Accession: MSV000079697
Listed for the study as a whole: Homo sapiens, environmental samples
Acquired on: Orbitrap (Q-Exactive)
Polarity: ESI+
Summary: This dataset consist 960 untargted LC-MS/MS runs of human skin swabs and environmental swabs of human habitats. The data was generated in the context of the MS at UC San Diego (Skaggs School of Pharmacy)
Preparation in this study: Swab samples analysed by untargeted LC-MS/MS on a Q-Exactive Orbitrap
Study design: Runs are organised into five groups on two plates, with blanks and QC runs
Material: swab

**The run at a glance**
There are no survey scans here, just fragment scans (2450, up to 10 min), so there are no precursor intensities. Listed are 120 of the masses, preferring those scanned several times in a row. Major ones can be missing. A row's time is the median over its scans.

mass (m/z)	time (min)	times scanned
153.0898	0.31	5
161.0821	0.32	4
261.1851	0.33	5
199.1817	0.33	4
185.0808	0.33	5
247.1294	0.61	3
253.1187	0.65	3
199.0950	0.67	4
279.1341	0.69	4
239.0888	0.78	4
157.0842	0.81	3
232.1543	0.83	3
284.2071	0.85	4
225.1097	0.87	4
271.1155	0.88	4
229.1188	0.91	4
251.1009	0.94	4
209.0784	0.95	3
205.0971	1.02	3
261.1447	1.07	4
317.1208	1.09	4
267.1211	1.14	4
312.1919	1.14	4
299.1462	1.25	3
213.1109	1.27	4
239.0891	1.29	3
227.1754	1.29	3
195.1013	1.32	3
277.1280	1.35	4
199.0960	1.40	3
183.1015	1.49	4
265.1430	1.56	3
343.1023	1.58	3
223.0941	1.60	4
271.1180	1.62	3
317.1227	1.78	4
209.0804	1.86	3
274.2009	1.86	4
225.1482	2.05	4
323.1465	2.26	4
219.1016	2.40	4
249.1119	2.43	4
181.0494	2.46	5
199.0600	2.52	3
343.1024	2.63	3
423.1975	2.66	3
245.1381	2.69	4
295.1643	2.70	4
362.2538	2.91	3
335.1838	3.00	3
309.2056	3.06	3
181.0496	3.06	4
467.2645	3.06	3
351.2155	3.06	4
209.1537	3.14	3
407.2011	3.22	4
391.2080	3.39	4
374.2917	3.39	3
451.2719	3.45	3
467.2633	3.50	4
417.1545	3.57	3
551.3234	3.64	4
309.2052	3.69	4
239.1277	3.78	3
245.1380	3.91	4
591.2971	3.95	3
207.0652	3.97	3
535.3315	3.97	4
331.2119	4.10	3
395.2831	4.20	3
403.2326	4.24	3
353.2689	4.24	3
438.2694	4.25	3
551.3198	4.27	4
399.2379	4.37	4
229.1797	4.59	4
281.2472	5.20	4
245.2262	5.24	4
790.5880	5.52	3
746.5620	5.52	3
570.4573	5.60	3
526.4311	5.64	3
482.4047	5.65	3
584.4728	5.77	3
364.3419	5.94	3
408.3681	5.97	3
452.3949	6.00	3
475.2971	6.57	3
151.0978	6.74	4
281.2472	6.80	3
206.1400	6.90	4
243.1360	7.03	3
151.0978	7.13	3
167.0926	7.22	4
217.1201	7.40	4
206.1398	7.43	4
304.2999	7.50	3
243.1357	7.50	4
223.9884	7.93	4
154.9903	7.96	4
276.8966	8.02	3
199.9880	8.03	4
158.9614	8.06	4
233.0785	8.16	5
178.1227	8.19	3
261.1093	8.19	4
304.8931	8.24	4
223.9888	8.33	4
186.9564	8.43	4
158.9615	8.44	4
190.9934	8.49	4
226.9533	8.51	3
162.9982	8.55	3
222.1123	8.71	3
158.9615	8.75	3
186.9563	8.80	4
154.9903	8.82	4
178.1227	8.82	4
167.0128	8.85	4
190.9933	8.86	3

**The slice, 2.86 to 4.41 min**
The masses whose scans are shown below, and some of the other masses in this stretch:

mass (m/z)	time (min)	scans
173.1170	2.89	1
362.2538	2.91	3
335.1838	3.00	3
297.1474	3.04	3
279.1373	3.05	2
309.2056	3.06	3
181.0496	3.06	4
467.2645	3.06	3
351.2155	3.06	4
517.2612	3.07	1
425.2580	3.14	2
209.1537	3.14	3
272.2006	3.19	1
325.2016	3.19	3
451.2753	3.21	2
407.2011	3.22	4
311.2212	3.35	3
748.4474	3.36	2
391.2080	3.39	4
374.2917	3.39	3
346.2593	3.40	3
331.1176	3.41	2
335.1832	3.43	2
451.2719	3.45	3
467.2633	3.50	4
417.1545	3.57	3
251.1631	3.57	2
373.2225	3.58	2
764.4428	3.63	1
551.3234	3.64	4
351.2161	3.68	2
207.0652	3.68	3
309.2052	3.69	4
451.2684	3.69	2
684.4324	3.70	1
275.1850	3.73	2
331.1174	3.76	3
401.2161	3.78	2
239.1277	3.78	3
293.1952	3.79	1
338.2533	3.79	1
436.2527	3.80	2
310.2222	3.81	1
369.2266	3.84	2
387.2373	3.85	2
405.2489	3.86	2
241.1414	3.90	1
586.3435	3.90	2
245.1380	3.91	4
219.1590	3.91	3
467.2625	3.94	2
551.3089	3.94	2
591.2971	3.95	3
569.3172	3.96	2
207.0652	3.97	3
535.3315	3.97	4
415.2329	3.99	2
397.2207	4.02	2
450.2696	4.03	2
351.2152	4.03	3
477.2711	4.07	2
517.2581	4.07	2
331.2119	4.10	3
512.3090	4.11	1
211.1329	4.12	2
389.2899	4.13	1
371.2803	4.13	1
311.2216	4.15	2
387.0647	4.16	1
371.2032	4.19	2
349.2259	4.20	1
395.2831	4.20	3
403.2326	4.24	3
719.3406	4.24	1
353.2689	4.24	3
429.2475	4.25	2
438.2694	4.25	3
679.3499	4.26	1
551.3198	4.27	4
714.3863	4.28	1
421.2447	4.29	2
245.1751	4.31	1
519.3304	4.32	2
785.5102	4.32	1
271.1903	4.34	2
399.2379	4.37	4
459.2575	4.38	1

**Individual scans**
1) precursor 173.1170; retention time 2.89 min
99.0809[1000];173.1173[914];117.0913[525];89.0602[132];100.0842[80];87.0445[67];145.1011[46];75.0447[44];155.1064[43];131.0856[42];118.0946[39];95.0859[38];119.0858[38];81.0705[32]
Ion formula C9H17O3+; adduct and structure open.
Peak formulas, by exact mass: 75.0447 C3H7O2+ (loss of C6H10O) | 87.0445 C4H7O2+ (loss of C5H10O) | 89.0602 C4H9O2+ (loss of C5H8O) | 99.0809 C6H11O+ (loss of C3H6O2) | 117.0913 C6H13O2+ (loss of C3H4O) | 155.1064 C9H15O2+ (loss of H2O) | 173.1173 precursor

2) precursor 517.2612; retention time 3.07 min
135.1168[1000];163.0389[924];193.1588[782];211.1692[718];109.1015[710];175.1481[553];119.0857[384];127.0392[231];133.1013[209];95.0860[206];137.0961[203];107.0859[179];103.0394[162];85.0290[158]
[M+H]+ of C25H40O11; a weak lead is CC1=CC(=O)CC(C)(C)C1CCC(C)OC1OC(CO)C(O)C(OC(=O)CC(C)(O)CC(=O)O)C1O or something close to it.
Peak formulas, by exact mass: 85.0290 C4H5O2+ | 95.0860 C7H11+ | 103.0394 C4H7O3+ | 107.0859 C8H11+ | 109.1015 C8H13+ | 119.0857 C9H11+ | 127.0392 C6H7O3+ | 133.1013 C10H13+ | 135.1168 C10H15+ | 137.0961 C9H13O+ | 163.0389 C9H7O3+ | 175.1481 C13H19+ | 193.1588 C13H21O+ | 211.1692 C13H23O2+

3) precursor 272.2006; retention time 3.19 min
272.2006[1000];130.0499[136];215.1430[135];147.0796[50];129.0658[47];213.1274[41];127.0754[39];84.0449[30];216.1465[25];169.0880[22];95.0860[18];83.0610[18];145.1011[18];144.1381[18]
C18H26NO+; most likely C18H25NO as [M+H]+. No structure assigned.

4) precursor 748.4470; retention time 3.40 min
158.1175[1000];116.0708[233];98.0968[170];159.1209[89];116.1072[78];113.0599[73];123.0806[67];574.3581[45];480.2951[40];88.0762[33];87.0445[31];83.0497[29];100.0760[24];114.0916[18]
C37H66NO14+; most likely C37H65NO14 as [M+H]+. No structure assigned.
Possible structures for C37H65NO14 [M+H]+ (probability): erythromycin E, CCC1OC(=O)C2COC3(CC(C)(OC)C(O)C(C)O3)OC2C(C)C(OC2OC(C)CC(N(C)C)C2O)C(C)(O)CC(C)C(=O)C(C)C(O)C1(C)O (49%) | other (51%)
Peak formulas, by exact mass: 98.0968 C6H12N+ | 113.0599 C6H9O2+ | 116.0708 C5H10NO2+ | 116.1072 C6H14NO+ | 158.1175 C8H16NO2+ | 480.2951 C26H42NO7+ | 574.3581 C29H52NO10+

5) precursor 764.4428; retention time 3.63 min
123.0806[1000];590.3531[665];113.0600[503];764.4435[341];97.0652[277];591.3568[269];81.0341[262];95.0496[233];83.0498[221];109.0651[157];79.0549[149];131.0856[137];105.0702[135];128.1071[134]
Best ion formula, uncertain: C37H66NO15+.
Peak formulas, by exact mass: 79.0549 C6H7+ | 81.0341 C5H5O+ | 83.0498 C5H7O+ | 95.0496 C6H7O+ | 97.0652 C6H9O+ | 105.0702 C8H9+ | 109.0651 C7H9O+ | 113.0600 C6H9O2+ | 128.1071 C7H14NO+ | 131.0856 C10H11+ | 590.3531 C29H52NO11+ | 764.4435 precursor

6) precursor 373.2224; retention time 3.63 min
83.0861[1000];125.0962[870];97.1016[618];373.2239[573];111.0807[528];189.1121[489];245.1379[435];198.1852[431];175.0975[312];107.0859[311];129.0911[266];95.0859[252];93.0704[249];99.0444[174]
Formula only (level 4): ion C19H33O7+; adduct uncertain.
Peak formulas, by exact mass: 83.0861 C6H11+ | 93.0704 C7H9+ | 95.0859 C7H11+ | 97.1016 C7H13+ | 99.0444 C5H7O2+ | 107.0859 C8H11+ | 111.0807 C7H11O+ | 129.0911 C7H13O2+ | 175.0975 C8H15O4+ | 189.1121 C9H17O4+ | 245.1379 C12H21O5+ | 373.2239 precursor

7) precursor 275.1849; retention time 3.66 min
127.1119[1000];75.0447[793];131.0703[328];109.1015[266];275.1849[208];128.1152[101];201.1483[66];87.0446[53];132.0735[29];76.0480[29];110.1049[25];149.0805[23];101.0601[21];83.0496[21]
Ion formula C14H27O5+; adduct and structure open.
Peak formulas, by exact mass: 75.0447 C3H7O2+ | 87.0446 C4H7O2+ | 109.1015 C8H13+ | 127.1119 C8H15O+ | 131.0703 C6H11O3+ | 201.1483 C11H21O3+ (loss of C3H6O2) | 275.1849 precursor

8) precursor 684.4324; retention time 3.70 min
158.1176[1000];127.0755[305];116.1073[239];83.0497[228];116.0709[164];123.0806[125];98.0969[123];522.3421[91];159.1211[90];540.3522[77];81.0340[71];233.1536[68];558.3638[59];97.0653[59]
C36H62NO11+; most likely C36H61NO11 as [M+H]+. No structure assigned.
Peak formulas, by exact mass: 81.0340 C5H5O+ | 83.0497 C5H7O+ | 97.0653 C6H9O+ | 98.0969 C6H12N+ | 116.0709 C5H10NO2+ | 116.1073 C6H14NO+ | 127.0755 C7H11O2+ | 158.1176 C8H16NO2+ | 233.1536 C15H21O2+ | 522.3421 C29H48NO7+ | 540.3522 C29H50NO8+ | 558.3638 C29H52NO9+

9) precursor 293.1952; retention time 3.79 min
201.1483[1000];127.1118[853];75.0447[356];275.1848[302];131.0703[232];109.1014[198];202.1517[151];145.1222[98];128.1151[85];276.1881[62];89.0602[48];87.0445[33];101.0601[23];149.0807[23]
[M+H]+ of C14H28O6; a weak lead is [3-(2,3-dihydroxypropoxy)-2-hydroxypropyl] octanoate, CCCCCCCC(=O)OCC(O)COCC(O)CO or something close to it.
Possible structures for C14H28O6 [M+H]+ (probability): [3-(2,3-dihydroxypropoxy)-2-hydroxypropyl] octanoate, CCCCCCCC(=O)OCC(O)COCC(O)CO (38%) | [2-(2,3-dihydroxypropoxy)-3-hydroxypropyl] octanoate, CCCCCCCC(=O)OCC(CO)OCC(O)CO (6%) | other (56%)
Peak formulas, by exact mass: 75.0447 C3H7O2+ | 89.0602 C4H9O2+ | 109.1014 C8H13+ | 127.1118 C8H15O+ | 131.0703 C6H11O3+ | 145.1222 C8H17O2+ | 201.1483 C11H21O3+ (loss of C3H8O3) | 275.1848 C14H27O5+ (loss of H2O)

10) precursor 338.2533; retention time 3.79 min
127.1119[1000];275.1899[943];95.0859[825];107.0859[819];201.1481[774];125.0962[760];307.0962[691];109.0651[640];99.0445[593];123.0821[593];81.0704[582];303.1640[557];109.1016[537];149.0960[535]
Best ion formula, uncertain: C16H36NO6+. This spectrum alone may not be enough to confirm it.
Possible structures for C16H32O6 [M+NH4]+ (probability): [3-(2,3-dihydroxypropoxy)-2-hydroxypropyl] decanoate, CCCCCCCCCC(=O)OCC(O)COCC(O)CO (28%) | other (72%)
Peak formulas, by exact mass: 81.0704 C6H9+ | 95.0859 C7H11+ | 99.0445 C5H7O2+ | 107.0859 C8H11+ | 109.0651 C7H9O+ | 109.1016 C8H13+ | 127.1119 C8H15O+ | 149.0960 C10H13O+

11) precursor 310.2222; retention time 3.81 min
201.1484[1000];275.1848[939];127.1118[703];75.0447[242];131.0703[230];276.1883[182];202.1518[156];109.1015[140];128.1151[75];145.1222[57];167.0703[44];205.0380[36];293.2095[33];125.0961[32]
Comes out with scan 9, and the two masses fit one molecule, C14H28O6, as [M+H]+ there and [M+NH4]+ here. [M+NH4]+ of C14H28O6; a weak lead is [3-(2,3-dihydroxypropoxy)-2-hydroxypropyl] octanoate, CCCCCCCC(=O)OCC(O)COCC(O)CO or something close to it.
Possible structures for C14H28O6 [M+NH4]+ (probability): [3-(2,3-dihydroxypropoxy)-2-hydroxypropyl] octanoate, CCCCCCCC(=O)OCC(O)COCC(O)CO (42%) | [1-(2,3-dihydroxypropoxy)-3-hydroxypropan-2-yl] octanoate, CCCCCCCC(=O)OC(CO)COCC(O)CO (4%) | [2-(2,3-dihydroxypropoxy)-3-hydroxypropyl] octanoate, CCCCCCCC(=O)OCC(CO)OCC(O)CO (3%) | other (51%)
Peak formulas, by exact mass: 75.0447 C3H7O2+ | 109.1015 C8H13+ | 127.1118 C8H15O+ | 131.0703 C6H11O3+ | 145.1222 C8H17O2+ | 167.0703 C9H11O3+ | 201.1484 C11H21O3+ | 275.1848 C14H27O5+ (loss of H2O + NH3)

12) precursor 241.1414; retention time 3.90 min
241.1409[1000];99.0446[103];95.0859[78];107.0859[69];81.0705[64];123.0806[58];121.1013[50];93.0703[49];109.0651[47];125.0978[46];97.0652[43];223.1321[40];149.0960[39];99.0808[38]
C11H22NaO4+; most likely C11H22O4 as [M+Na]+. No structure assigned. Another ion of the same compound would help confirm this.
Peak formulas, by exact mass: 81.0705 C6H9+ | 93.0703 C7H9+ | 95.0859 C7H11+ | 97.0652 C6H9O+ | 99.0446 C5H7O2+ | 99.0808 C6H11O+ | 107.0859 C8H11+ | 109.0651 C7H9O+ | 121.1013 C9H13+ | 149.0960 C10H13O+ | 241.1409 precursor

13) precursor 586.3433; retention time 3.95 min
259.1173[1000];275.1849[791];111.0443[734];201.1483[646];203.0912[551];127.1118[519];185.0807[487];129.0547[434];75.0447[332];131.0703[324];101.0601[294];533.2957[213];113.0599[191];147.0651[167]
Ranked ion formulas (unconfirmed): C26H52NO13+ 0.61. The first would be C26H48O13 as [M+NH4]+. Assuming C26H52NO13+: assigned ions: 533.2957 C26H45O11+, 275.1849 C14H27O5+, 259.1173 C12H19O6+, 203.0912 C9H15O5+, 201.1483 C11H21O3+, 185.0807 C9H13O4+, 147.0651 C6H11O4+, 131.0703 C6H11O3+, 129.0547 C6H9O3+, 127.1118 C8H15O+, 113.0599 C6H9O2+, 111.0443 C6H7O2+, 101.0601 C5H9O2+, 75.0447 C3H7O2+.

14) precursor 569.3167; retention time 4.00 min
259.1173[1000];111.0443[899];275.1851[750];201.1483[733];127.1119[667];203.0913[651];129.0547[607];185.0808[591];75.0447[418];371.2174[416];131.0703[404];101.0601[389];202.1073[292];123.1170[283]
Fragments with one fitting formula: 129.0547 C6H9O3+, 127.1119 C8H15O+, 123.1170 C9H15+, 111.0443 C6H7O2+, 101.0601 C5H9O2+, 75.0447 C3H7O2+. Ranked ion formulas (unconfirmed): C27H45N4O9+ 0.09.

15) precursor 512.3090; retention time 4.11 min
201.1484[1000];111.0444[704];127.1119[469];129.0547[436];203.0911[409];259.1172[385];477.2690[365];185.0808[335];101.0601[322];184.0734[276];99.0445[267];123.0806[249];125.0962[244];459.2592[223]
Fragments with one fitting formula: 129.0547 C6H9O3+, 127.1119 C8H15O+, 111.0444 C6H7O2+, 101.0601 C5H9O2+, 99.0445 C5H7O2+.

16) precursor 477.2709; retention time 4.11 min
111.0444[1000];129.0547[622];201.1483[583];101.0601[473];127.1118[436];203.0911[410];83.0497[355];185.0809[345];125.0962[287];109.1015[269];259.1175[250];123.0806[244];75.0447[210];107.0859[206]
Fragments with one fitting formula: 129.0547 C6H9O3+, 127.1118 C8H15O+, 111.0444 C6H7O2+, 109.1015 C8H13+, 107.0859 C8H11+, 101.0601 C5H9O2+, 83.0497 C5H7O+, 75.0447 C3H7O2+. Ranked ion formulas (unconfirmed): C23H41O10+ 0.24.

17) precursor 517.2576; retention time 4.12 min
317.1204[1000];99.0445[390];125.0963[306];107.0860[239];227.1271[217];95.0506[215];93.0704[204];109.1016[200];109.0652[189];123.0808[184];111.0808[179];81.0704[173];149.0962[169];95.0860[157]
Fragments with one fitting formula: 149.0962 C10H13O+, 111.0808 C7H11O+, 109.1016 C8H13+, 109.0652 C7H9O+, 107.0860 C8H11+, 99.0445 C5H7O2+, 95.0860 C7H11+, 93.0704 C7H9+, 81.0704 C6H9+.

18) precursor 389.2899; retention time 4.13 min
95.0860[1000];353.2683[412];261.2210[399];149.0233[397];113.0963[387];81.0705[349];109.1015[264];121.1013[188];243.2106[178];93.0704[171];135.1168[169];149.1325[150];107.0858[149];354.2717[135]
Best ion formula, uncertain: C21H41O6+. Another ion of the same compound would help confirm this.
Peak formulas, by exact mass: 81.0705 C6H9+ | 93.0704 C7H9+ | 95.0860 C7H11+ | 107.0858 C8H11+ | 109.1015 C8H13+ | 113.0963 C7H13O+ | 121.1013 C9H13+ | 135.1168 C10H15+ | 149.1325 C11H17+ | 243.2106 C18H27+ | 261.2210 C18H29O+ | 353.2683 C21H37O4+ (loss of 2 H2O)

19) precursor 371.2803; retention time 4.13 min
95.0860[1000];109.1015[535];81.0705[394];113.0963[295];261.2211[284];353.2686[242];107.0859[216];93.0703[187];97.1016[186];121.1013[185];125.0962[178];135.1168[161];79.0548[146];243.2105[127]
A weak lead: MG 18:2;O, C21H38O5, [M+H]+.
Peak formulas, by exact mass: 79.0548 C6H7+ | 81.0705 C6H9+ | 93.0703 C7H9+ | 95.0860 C7H11+ | 97.1016 C7H13+ | 107.0859 C8H11+ | 109.1015 C8H13+ | 113.0963 C7H13O+ | 121.1013 C9H13+ | 135.1168 C10H15+ | 243.2105 C18H27+ | 261.2211 C18H29O+ | 353.2686 C21H37O4+ (loss of H2O)

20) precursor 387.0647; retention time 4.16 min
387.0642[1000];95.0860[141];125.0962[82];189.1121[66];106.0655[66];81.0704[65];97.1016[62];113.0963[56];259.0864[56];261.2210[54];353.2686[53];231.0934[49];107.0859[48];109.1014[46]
Fragments with one fitting formula: 113.0963 C7H13O+, 109.1014 C8H13+, 107.0859 C8H11+, 106.0655 C7H8N+, 97.1016 C7H13+, 95.0860 C7H11+, 81.0704 C6H9+.

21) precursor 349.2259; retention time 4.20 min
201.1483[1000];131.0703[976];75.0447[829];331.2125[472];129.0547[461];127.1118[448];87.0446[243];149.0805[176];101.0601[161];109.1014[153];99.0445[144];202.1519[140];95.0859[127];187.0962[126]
Fragments with one fitting formula: 127.1118 C8H15O+, 109.1014 C8H13+, 101.0601 C5H9O2+, 99.0445 C5H7O2+, 95.0859 C7H11+, 87.0446 C4H7O2+, 75.0447 C3H7O2+.

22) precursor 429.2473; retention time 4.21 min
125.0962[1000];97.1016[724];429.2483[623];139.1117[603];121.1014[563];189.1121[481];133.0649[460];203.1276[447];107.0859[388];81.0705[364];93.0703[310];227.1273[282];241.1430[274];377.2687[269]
Ion formula C22H37O8+; adduct and structure open.
Peak formulas, by exact mass: 81.0705 C6H9+ | 93.0703 C7H9+ | 97.1016 C7H13+ | 107.0859 C8H11+ | 121.1014 C9H13+ | 133.0649 C9H9O+ | 139.1117 C9H15O+ | 189.1121 C9H17O4+ | 203.1276 C10H19O4+ | 227.1273 C12H19O4+ | 241.1430 C13H21O4+ | 429.2483 precursor

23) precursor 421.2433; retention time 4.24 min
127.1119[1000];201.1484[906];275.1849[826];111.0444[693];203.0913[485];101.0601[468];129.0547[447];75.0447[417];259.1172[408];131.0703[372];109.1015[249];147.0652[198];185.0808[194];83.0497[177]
Best ion formula, uncertain: C20H37O9+. Another ion of the same compound would help confirm this.
Peak formulas, by exact mass: 75.0447 C3H7O2+ | 83.0497 C5H7O+ | 101.0601 C5H9O2+ | 109.1015 C8H13+ | 111.0444 C6H7O2+ | 127.1119 C8H15O+ | 129.0547 C6H9O3+ | 131.0703 C6H11O3+ | 147.0652 C6H11O4+ | 185.0808 C9H13O4+ | 201.1484 C11H21O3+ | 203.0913 C9H15O5+ | 259.1172 C12H19O6+ | 275.1849 C14H27O5+

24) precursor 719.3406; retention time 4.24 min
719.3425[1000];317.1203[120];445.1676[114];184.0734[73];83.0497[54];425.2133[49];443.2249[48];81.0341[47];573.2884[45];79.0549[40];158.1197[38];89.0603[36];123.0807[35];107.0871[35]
Fragments with one fitting formula: 89.0603 C4H9O2+, 83.0497 C5H7O+, 81.0341 C5H5O+, 79.0549 C6H7+.

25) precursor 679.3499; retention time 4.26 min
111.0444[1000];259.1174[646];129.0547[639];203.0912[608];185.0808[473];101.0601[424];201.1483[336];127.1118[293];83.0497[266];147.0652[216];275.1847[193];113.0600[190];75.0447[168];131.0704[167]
Fragments with one fitting formula: 131.0704 C6H11O3+, 129.0547 C6H9O3+, 127.1118 C8H15O+, 113.0600 C6H9O2+, 111.0444 C6H7O2+, 101.0601 C5H9O2+, 83.0497 C5H7O+, 75.0447 C3H7O2+. Ranked ion formulas (unconfirmed): C32H55O15+ 0.18; C39H51O10+ 0.09.

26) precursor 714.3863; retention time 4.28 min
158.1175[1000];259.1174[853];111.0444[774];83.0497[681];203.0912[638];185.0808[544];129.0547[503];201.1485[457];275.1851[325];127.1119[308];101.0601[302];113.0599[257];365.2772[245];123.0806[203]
Fragments with one fitting formula: 129.0547 C6H9O3+, 127.1119 C8H15O+, 113.0599 C6H9O2+, 111.0444 C6H7O2+, 101.0601 C5H9O2+, 83.0497 C5H7O+. Ranked ion formulas (unconfirmed): C39H56NO11+ 0.11.

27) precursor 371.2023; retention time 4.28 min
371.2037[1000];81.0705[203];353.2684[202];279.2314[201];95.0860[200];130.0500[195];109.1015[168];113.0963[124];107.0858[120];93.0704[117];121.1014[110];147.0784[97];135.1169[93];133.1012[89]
Fragments with one fitting formula: 135.1169 C10H15+, 133.1012 C10H13+, 130.0500 C5H8NO3+, 121.1014 C9H13+, 113.0963 C7H13O+, 109.1015 C8H13+, 107.0858 C8H11+, 95.0860 C7H11+, 93.0704 C7H9+, 81.0705 C6H9+.

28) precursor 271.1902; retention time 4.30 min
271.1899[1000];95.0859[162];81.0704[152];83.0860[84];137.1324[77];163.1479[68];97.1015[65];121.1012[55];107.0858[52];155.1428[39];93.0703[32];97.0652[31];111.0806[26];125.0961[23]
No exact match. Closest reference: Brassylic acid, O=C(O)CCCCCCCCCCCC(=O)O ([M+H-H2O]+ 227.1642), shifted by +44.0262 (+C2H4O). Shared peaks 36, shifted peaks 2. That gives C15H27O4+.
Peak formulas, by exact mass: 81.0704 C6H9+ | 83.0860 C6H11+ | 93.0703 C7H9+ | 95.0859 C7H11+ | 97.0652 C6H9O+ | 97.1015 C7H13+ | 107.0858 C8H11+ | 111.0806 C7H11O+ | 121.1012 C9H13+ | 137.1324 C10H17+ | 155.1428 C10H19O+ | 163.1479 C12H19+ | 271.1899 precursor

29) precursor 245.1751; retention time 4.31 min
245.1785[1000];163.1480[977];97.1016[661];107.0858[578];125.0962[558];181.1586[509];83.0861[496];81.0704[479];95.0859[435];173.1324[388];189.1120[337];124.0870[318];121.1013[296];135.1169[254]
[M+H]+ of C13H24O4. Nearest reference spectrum Brassylic acid, OC(=O)CCCCCCCCCCCC(=O)O; the fit is partial, so an isomer is as likely. The spectrum does not place double bonds or branches.
Peak formulas, by exact mass: 81.0704 C6H9+ | 83.0861 C6H11+ | 95.0859 C7H11+ | 97.1016 C7H13+ | 107.0858 C8H11+ | 121.1013 C9H13+ | 135.1169 C10H15+ | 163.1480 C12H19+ | 173.1324 C13H17+ | 181.1586 C12H21O+ (loss of CH2O2 + H2O)

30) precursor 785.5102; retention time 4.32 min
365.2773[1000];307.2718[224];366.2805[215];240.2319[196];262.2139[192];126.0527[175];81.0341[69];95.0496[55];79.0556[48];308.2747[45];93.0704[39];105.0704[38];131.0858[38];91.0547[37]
Fragments with one fitting formula: 95.0496 C6H7O+, 81.0341 C5H5O+.

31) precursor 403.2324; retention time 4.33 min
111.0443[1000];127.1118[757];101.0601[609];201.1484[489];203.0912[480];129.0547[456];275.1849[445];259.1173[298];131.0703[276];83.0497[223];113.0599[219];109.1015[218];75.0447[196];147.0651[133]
Ion formula C20H35O8+; adduct and structure open.
Peak formulas, by exact mass: 75.0447 C3H7O2+ | 83.0497 C5H7O+ | 101.0601 C5H9O2+ | 109.1015 C8H13+ | 111.0443 C6H7O2+ | 113.0599 C6H9O2+ | 127.1118 C8H15O+ | 129.0547 C6H9O3+ | 131.0703 C6H11O3+ | 147.0651 C6H11O4+ | 201.1484 C11H21O3+ | 203.0912 C9H15O5+ | 259.1173 C12H19O6+ | 275.1849 C14H27O5+

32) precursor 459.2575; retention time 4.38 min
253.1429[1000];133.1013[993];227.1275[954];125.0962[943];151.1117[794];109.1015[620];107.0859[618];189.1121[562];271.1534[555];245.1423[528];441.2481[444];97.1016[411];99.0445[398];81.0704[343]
Ion formula C23H39O9+; adduct and structure open.
Peak formulas, by exact mass: 81.0704 C6H9+ | 97.1016 C7H13+ | 99.0445 C5H7O2+ | 107.0859 C8H11+ | 109.1015 C8H13+ | 133.1013 C10H13+ | 151.1117 C10H15O+ | 189.1121 C9H17O4+ | 227.1275 C12H19O4+ | 253.1429 C14H21O4+ | 271.1534 C14H23O5+ | 441.2481 C23H37O8+ (loss of H2O)

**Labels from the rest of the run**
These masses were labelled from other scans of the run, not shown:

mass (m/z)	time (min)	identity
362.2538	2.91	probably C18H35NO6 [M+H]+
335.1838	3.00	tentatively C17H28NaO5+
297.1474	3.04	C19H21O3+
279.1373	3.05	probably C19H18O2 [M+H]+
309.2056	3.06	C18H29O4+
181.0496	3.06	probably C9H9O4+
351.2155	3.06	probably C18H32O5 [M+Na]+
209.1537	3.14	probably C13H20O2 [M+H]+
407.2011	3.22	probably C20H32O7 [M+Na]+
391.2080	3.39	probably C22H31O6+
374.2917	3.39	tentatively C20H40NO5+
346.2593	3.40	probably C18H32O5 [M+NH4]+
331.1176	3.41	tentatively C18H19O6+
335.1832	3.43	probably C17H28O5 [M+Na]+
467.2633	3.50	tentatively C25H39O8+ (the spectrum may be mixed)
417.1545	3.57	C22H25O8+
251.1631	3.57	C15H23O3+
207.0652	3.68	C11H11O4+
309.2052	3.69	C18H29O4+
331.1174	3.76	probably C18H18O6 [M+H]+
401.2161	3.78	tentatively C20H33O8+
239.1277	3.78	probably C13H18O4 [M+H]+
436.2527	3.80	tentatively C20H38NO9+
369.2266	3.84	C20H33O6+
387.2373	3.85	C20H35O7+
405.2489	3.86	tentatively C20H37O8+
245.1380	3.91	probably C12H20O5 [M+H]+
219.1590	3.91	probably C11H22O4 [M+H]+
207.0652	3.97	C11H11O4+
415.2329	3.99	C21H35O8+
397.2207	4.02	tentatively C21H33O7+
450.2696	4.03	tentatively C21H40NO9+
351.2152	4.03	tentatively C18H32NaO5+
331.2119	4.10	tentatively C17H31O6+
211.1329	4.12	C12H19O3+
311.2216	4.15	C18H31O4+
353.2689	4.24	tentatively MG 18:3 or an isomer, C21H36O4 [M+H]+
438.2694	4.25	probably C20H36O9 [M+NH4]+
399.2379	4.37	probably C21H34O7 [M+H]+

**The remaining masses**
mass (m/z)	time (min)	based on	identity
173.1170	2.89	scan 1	C9H17O3+
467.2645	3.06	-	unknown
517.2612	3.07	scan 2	tentatively CC1=CC(=O)CC(C)(C)C1CCC(C)OC1OC(CO)C(O)C(OC(=O)CC(C)(O)CC(=O)O)C1O or an isomer, C25H40O11 [M+H]+
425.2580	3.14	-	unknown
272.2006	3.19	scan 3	probably C18H25NO [M+H]+
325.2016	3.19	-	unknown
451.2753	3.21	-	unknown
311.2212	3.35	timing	probably [M+H-H2O]+ of the molecule that gives 346.2593 (C18H32O5)
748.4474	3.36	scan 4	probably C37H65NO14 [M+H]+
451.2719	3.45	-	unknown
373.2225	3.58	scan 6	C19H33O7+
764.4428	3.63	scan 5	tentatively C37H66NO15+
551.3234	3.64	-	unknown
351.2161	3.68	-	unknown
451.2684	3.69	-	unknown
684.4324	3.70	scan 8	probably C36H61NO11 [M+H]+
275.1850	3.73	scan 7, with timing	probably [M+H-H2O]+ of the molecule that gives 293.1952 (C14H28O6)
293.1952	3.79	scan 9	tentatively [3-(2,3-dihydroxypropoxy)-2-hydroxypropyl] octanoate or an isomer, C14H28O6 [M+H]+
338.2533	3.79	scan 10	tentatively C16H36NO6+
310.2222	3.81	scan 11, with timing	probably [M+NH4]+ of the molecule that gives 293.1952 (C14H28O6)
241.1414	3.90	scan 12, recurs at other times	probably C11H22O4 [M+Na]+ (perhaps background, or a peak's tail)
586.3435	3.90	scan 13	unknown
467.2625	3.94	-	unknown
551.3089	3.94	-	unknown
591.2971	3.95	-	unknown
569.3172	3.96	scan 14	unknown
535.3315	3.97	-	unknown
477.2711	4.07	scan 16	unknown
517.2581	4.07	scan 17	unknown
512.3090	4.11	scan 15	unknown
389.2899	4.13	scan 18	tentatively C21H41O6+
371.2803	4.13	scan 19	tentatively MG 18:2;O, C21H38O5 [M+H]+
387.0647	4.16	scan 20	unknown
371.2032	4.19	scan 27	unknown
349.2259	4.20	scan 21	unknown
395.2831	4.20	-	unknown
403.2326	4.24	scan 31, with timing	probably [M+H-H2O]+ of the molecule that gives 438.2694 (C20H36O9)
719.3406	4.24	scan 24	unknown
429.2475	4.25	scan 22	C22H37O8+
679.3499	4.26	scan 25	unknown
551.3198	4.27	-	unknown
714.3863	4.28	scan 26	unknown
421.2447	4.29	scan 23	tentatively C20H37O9+
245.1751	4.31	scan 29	tentatively Brassylic acid or an isomer, C13H24O4 [M+H]+, usually a lab contaminant
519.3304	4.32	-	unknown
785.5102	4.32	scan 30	unknown
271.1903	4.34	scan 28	C15H27O4+
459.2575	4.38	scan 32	C23H39O9+

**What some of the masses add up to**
- At 3.40 min, 2 masses probably come from one molecule, C18H32O5: 346.2593 [M+NH4]+ and 311.2212 [M+H-H2O]+.
- At 3.79 min, 3 masses probably come from one molecule, tentatively [3-(2,3-dihydroxypropoxy)-2-hydroxypropyl] octanoate or an isomer (C14H28O6): 293.1952 [M+H]+, 310.2222 [M+NH4]+ and 275.1850 [M+H-H2O]+.
- At 4.25 min, 2 masses probably come from one molecule, C20H36O9: 438.2694 [M+NH4]+ and 403.2326 [M+H-H2O]+.